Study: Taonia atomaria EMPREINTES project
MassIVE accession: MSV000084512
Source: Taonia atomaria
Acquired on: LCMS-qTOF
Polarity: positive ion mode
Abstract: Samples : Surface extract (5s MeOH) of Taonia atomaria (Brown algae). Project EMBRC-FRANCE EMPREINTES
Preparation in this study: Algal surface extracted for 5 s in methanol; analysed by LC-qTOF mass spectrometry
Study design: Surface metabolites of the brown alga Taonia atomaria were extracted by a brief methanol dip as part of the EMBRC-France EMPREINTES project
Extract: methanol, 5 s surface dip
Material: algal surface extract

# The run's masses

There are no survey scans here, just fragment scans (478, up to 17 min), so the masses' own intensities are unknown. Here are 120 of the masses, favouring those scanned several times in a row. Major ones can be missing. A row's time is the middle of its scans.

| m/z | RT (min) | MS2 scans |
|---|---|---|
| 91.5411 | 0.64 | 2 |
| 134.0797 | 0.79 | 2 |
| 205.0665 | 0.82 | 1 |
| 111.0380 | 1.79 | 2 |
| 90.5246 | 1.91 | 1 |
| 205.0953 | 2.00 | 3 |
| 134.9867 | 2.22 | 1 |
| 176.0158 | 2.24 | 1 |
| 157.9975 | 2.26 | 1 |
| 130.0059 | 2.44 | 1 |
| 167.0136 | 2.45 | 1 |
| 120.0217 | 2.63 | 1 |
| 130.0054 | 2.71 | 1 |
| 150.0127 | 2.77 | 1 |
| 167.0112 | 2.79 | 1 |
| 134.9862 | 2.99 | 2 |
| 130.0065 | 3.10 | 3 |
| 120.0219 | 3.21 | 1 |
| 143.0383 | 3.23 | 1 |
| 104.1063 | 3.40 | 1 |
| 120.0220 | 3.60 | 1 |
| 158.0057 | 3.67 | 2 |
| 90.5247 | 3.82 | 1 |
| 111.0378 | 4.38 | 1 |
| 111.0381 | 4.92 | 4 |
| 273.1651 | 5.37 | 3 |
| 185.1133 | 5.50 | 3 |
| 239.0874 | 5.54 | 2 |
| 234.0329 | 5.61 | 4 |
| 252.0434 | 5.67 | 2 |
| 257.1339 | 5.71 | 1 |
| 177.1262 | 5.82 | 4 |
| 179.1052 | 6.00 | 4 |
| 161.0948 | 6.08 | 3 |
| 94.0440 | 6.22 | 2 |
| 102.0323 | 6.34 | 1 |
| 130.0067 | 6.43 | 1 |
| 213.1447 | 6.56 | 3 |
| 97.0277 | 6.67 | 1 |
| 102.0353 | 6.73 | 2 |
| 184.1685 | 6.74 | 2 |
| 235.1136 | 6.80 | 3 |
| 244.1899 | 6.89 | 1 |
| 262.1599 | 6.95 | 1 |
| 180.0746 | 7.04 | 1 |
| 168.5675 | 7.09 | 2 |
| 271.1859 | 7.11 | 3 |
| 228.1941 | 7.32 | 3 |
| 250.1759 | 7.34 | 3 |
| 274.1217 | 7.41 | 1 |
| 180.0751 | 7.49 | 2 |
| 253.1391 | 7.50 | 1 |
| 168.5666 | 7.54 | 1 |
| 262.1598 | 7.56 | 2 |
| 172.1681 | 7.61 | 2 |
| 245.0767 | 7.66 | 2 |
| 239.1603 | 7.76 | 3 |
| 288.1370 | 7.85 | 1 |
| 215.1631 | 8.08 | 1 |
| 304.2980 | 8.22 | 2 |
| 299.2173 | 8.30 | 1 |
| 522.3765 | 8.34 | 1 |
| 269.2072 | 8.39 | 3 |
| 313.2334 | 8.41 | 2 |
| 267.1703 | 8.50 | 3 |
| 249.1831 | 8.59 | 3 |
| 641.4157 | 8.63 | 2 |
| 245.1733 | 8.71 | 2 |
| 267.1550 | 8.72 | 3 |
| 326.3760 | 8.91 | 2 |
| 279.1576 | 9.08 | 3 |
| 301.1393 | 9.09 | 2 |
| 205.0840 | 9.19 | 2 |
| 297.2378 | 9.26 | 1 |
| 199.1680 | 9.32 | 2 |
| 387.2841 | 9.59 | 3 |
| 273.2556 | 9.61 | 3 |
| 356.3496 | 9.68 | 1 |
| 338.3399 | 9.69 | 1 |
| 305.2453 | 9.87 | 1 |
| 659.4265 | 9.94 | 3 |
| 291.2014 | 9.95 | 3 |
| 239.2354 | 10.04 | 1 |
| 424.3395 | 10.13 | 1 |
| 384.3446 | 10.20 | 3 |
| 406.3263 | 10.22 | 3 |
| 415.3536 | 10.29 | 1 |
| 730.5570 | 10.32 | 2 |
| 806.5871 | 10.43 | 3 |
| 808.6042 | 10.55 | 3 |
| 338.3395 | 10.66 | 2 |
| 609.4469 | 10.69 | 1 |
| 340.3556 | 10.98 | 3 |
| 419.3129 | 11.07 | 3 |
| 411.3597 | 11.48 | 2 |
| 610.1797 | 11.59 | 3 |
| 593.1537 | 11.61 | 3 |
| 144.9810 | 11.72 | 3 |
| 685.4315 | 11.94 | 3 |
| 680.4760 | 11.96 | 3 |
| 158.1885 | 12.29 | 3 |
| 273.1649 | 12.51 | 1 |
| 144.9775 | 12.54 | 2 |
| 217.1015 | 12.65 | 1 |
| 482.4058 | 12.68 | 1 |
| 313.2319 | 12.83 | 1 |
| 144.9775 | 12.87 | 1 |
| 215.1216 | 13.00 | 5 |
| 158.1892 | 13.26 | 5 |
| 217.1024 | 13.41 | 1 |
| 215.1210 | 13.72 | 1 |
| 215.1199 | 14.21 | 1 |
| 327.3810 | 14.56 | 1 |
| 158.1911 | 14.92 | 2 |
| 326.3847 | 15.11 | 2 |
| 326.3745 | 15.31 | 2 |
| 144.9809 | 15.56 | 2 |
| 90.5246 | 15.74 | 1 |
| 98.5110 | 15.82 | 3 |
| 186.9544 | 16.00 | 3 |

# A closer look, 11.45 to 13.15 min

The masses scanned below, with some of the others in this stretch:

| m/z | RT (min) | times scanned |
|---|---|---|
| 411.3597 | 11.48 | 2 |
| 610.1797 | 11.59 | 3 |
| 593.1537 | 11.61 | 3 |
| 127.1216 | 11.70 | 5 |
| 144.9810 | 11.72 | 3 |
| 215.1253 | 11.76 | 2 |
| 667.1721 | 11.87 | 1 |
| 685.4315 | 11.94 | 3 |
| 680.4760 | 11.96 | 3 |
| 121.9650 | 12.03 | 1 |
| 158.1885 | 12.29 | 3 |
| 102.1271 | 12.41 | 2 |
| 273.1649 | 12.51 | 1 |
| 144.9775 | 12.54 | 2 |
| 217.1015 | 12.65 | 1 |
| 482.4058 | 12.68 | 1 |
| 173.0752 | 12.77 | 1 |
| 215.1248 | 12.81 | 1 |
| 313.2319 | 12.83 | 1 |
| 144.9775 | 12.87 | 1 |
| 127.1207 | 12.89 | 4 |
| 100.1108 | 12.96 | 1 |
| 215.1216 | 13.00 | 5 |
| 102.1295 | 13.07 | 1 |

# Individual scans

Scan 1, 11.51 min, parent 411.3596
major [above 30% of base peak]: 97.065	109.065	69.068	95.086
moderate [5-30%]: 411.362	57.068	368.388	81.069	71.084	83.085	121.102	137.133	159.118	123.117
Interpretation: Likely formula C29H46O ([M+H]+, ion C29H47O+). Likely class: Steroids and steroid derivatives.
Peaks:
- 411.362 precursor
- 159.118 C12H15+
- 137.133 C10H17+
- 123.117 C9H15+
- 121.102 C9H13+
- 109.065 C7H9O+
- 97.065 C6H9O+
- 95.086 C7H11+
- 83.085 C6H11+
- 81.069 C6H9+
- 71.084 C5H11+
Chance of each structure for C29H46O [M+H]+:
- Stigmasta-4,22-dien-3-one, CCC(C=CC(C)C1CCC2C3CCC4=CC(=O)CCC4(C)C3CCC12C)C(C)C: 0.21
- C=C(CCC(C)C1CCC2C3CCC4=CC(=O)CCC4(C)C3CCC12C)C(C)CC: 0.03
- not listed: 0.76

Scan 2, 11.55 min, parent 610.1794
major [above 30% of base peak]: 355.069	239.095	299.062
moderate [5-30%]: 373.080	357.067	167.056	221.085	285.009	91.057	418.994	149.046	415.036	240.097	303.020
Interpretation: Reads as siloxane background ion.

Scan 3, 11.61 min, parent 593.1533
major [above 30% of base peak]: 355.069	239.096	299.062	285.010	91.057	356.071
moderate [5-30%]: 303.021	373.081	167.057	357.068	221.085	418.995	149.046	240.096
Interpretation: Reads as siloxane background ion.

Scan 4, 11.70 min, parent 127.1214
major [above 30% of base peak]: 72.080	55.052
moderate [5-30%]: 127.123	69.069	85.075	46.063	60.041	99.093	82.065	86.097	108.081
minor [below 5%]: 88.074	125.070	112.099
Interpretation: Likely formula C7H14N2 ([M+H]+, ion C7H15N2+).
Peaks:
- 127.123 precursor
- 99.093 C5H11N2+ loss of C2H4
- 86.097 C5H12N+ loss of C2H3N
- 85.075 C4H9N2+ loss of C3H6
- 82.065 C5H8N+ loss of C2H7N
- 72.080 C4H10N+ loss of C3H5N
- 69.069 C5H9+ loss of C2H6N2

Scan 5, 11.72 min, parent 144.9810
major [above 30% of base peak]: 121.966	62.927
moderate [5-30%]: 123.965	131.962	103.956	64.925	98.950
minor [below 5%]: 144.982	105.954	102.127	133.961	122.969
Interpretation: Reads as inorganic or metal-containing ion.

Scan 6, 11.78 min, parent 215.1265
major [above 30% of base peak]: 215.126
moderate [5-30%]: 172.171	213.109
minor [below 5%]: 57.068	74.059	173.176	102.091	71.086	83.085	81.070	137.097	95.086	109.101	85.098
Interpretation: Best ion formula, uncertain: C11H19O4+. The call may need more than this one scan.

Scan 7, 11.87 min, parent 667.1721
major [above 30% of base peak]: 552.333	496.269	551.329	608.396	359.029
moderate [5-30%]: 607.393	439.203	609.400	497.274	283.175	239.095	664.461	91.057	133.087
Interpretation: Reads as siloxane background ion. This scan alone may not settle the call.

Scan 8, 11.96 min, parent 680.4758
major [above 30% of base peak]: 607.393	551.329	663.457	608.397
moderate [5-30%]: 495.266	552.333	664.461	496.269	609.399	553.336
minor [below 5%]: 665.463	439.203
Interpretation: Likely Tris(2,4-di-tert-butylphenyl)phosphate, CC(C)(C)c1ccc(OP(=O)(Oc2ccc(C(C)(C)C)cc2C(C)(C)C)Oc2ccc(C(C)(C)C)cc2C(C)(C)C)c(C(C)(C)C)c1 (C42H63O4P, [M+NH4]+). Likely class: Organic phosphoric acids and derivatives.
Peaks:
- 663.457 C42H64O4P+ loss of NH3
- 607.393 C38H56O4P+ loss of C4H11N
- 551.329 C34H48O4P+
- 495.266 C30H40O4P+
Chance of each structure for C42H63O4P [M+NH4]+:
- Tris(2,4-di-tert-butylphenyl)phosphate, CC(C)(C)c1ccc(OP(=O)(Oc2ccc(C(C)(C)C)cc2C(C)(C)C)Oc2ccc(C(C)(C)C)cc2C(C)(C)C)c(C(C)(C)C)c1: 0.80
- not listed: 0.20

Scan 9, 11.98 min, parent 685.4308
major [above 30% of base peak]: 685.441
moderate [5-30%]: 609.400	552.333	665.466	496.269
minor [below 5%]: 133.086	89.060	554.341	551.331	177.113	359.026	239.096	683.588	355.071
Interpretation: Elutes with scan 8, and together they fit one molecule, C42H63O4P, as [M+NH4]+ there and [M+Na]+ here. Likely Tris(2,4-di-tert-butylphenyl)phosphate, CC(C)(C)c1ccc(OP(=O)(Oc2ccc(C(C)(C)C)cc2C(C)(C)C)Oc2ccc(C(C)(C)C)cc2C(C)(C)C)c(C(C)(C)C)c1 (C42H63O4P, [M+Na]+). Likely class: Organic phosphoric acids and derivatives. This ion alone may not settle the call.
Peaks:
- 685.441 precursor
- 609.400 C36H59NaO4P+ loss of C6H4

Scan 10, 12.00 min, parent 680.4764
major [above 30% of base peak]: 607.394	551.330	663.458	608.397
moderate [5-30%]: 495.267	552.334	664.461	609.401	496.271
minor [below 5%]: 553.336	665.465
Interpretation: Likely Tris(2,4-di-tert-butylphenyl)phosphate, CC(C)(C)c1ccc(OP(=O)(Oc2ccc(C(C)(C)C)cc2C(C)(C)C)Oc2ccc(C(C)(C)C)cc2C(C)(C)C)c(C(C)(C)C)c1 (C42H63O4P, [M+NH4]+). Likely class: Organic phosphoric acids and derivatives.
Peaks:
- 663.458 C42H64O4P+ loss of NH3
- 607.394 C38H56O4P+ loss of C4H11N
- 551.330 C34H48O4P+
- 495.267 C30H40O4P+
Chance of each structure for C42H63O4P [M+NH4]+:
- Tris(2,4-di-tert-butylphenyl)phosphate, CC(C)(C)c1ccc(OP(=O)(Oc2ccc(C(C)(C)C)cc2C(C)(C)C)Oc2ccc(C(C)(C)C)cc2C(C)(C)C)c(C(C)(C)C)c1: 0.80
- not listed: 0.20

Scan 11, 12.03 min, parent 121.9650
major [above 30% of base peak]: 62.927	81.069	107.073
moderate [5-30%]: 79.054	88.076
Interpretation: No confident formula. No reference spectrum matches.

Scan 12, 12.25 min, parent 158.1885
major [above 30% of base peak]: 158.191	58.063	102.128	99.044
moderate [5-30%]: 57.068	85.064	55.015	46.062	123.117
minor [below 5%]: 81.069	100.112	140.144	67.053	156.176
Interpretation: The ion is C10H24N+.

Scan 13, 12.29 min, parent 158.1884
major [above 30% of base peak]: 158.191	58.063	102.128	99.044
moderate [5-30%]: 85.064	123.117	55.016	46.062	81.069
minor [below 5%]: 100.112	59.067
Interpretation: The ion is C10H24N+.

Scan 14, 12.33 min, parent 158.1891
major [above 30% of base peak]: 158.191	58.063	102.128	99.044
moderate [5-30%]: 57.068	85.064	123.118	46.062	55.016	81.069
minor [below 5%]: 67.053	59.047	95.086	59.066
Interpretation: The ion is C10H24N+. Some main peaks are unassigned, so the spectrum may be mixed.

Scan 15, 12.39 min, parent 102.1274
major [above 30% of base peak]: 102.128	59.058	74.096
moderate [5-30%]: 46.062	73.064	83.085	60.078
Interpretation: The ion is C6H16N+. Possibly formed in the source.

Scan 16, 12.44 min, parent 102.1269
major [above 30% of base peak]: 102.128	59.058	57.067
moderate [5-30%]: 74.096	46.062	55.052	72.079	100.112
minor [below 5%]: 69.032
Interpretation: The ion is C6H16N+. This scan alone may not settle the call. Some main peaks are unassigned, so the spectrum may be mixed.

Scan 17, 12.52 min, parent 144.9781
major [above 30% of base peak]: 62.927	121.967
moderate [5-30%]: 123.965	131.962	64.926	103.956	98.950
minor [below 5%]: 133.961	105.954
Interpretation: Reads as inorganic or metal-containing ion.

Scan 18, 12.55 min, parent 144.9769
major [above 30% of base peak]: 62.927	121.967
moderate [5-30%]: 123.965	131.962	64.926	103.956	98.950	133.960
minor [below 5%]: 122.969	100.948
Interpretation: Reads as inorganic or metal-containing ion.

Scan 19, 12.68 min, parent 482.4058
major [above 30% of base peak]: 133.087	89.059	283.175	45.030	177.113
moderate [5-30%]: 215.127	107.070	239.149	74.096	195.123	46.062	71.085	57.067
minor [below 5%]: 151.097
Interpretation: Tentatively CCCCCCCCCCCCCOCCOCCOCCOCCOCCOCCO or a related isomer (C25H52O7, [M+NH4]+). Likely class: Organooxygen compounds.
Peaks:
- 283.175 C12H27O7+
- 239.149 C10H23O6+
- 215.127 C11H19O4+
- 195.123 C8H19O5+
- 151.097 C6H15O4+
- 107.070 C4H11O3+
- 71.085 C5H11+
Chance of each structure for C25H52O7 [M+NH4]+:
- CCCCCCCCCCCCCOCCOCCOCCOCCOCCOCCO: 0.40
- not listed: 0.60

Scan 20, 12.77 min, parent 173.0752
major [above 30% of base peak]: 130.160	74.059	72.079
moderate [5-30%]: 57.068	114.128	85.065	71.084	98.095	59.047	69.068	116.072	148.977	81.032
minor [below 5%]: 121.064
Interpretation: By mass alone: 98.095 C6H12N+. No confident formula. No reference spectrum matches.

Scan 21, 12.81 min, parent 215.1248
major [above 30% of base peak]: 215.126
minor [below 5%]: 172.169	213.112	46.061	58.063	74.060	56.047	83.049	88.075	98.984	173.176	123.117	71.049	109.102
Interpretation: No confident formula. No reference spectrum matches.

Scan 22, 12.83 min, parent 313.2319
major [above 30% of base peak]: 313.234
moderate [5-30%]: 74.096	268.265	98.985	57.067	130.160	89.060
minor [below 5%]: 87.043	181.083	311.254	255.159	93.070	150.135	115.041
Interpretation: By mass alone: 130.160 C8H20N+, 93.070 C7H9+, 89.060 C4H9O2+, 87.043 C4H7O2+, 74.096 C4H12N+. Possible markers: 89.060 (polyethylene glycol unit). No confident formula. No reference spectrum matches.

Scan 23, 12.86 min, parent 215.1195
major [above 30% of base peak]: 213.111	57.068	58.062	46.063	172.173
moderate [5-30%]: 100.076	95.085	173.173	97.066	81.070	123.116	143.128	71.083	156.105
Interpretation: By mass alone: 143.128 C6H15N4+, 81.070 C6H9+. No confident formula. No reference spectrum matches.

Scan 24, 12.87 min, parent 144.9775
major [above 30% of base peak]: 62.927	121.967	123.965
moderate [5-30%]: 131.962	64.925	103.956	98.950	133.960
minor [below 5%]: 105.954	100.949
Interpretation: Reads as inorganic or metal-containing ion.

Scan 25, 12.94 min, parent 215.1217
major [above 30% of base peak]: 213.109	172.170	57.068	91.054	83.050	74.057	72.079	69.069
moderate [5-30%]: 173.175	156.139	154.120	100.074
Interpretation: By mass alone: 156.139 C9H18NO+, 69.069 C5H9+. No confident formula. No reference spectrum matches.

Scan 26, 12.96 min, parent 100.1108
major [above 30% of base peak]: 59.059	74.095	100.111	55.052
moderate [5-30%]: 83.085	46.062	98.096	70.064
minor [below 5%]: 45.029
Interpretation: Best ion formula, uncertain: C6H14N+. This scan alone may not settle the call. Some main peaks are unassigned, so the spectrum may be mixed.

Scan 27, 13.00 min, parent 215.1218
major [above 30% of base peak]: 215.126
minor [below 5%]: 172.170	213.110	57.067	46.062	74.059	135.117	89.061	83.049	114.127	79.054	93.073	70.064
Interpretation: By mass alone: 135.117 C10H15+, 114.127 C7H16N+, 74.059 C3H8NO+. No confident formula. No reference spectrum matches.

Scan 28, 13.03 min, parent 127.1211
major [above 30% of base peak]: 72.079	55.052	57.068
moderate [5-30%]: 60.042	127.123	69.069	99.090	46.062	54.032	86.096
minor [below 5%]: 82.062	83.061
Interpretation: Losses from the precursor: C2H4 to 99.090. By mass alone: 86.096 C5H12N+, 69.069 C5H9+. No confident formula. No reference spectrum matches.

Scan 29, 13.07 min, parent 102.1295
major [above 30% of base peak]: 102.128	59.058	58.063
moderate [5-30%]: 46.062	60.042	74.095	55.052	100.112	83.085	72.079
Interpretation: By mass alone: 100.112 C6H14N+. No confident formula. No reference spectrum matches.

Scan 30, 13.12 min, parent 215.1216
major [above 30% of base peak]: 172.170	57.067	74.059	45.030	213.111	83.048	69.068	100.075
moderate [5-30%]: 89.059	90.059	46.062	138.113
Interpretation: By mass alone: 74.059 C3H8NO+. No confident formula. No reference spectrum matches.

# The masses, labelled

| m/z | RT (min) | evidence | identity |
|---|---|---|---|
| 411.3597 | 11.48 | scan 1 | probably C29H46O [M+H]+ |
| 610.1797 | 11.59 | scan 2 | probably a siloxane background ion |
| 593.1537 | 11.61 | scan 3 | probably a siloxane background ion |
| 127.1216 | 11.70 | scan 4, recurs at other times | probably C7H14N2 [M+H]+ (perhaps background, or a peak's tail) |
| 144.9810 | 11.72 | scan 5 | probably an inorganic or metal-containing ion |
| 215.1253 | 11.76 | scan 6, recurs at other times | tentatively C11H19O4+ (perhaps background, or a peak's tail) |
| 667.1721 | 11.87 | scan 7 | probably a siloxane background ion |
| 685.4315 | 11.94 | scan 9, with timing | probably [M+Na]+ of the molecule that gives 680.4760 (likely Tris(2,4-di-tert-butylphenyl)phosphate), usually a lab contaminant |
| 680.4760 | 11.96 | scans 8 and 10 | likely Tris(2,4-di-tert-butylphenyl)phosphate, C42H63O4P [M+NH4]+, usually a lab contaminant |
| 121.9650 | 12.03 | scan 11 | not assigned |
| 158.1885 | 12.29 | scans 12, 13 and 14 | probably C10H24N+ |
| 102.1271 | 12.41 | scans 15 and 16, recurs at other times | probably C6H16N+ (perhaps background, or a peak's tail) |
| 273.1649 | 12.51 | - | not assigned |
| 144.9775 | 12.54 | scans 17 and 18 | probably an inorganic or metal-containing ion |
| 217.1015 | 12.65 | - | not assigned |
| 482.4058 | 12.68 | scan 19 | tentatively CCCCCCCCCCCCCOCCOCCOCCOCCOCCOCCO or an isomer, C25H52O7 [M+NH4]+, usually a lab contaminant |
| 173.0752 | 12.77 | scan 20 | not assigned |
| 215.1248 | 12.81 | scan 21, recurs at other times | not assigned (perhaps background, or a peak's tail) |
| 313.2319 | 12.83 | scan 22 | not assigned |
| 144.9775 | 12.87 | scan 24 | probably an inorganic or metal-containing ion |
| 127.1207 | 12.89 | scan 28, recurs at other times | not assigned (perhaps background, or a peak's tail) |
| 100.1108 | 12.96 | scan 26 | tentatively C6H14N+ (the spectrum may be mixed) |
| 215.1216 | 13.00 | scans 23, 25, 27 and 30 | not assigned |
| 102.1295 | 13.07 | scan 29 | not assigned |

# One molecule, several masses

- At 11.96 min, 2 masses probably come from one molecule, likely Tris(2,4-di-tert-butylphenyl)phosphate (C42H63O4P), usually a lab contaminant: 680.4760 [M+NH4]+ and 685.4315 [M+Na]+.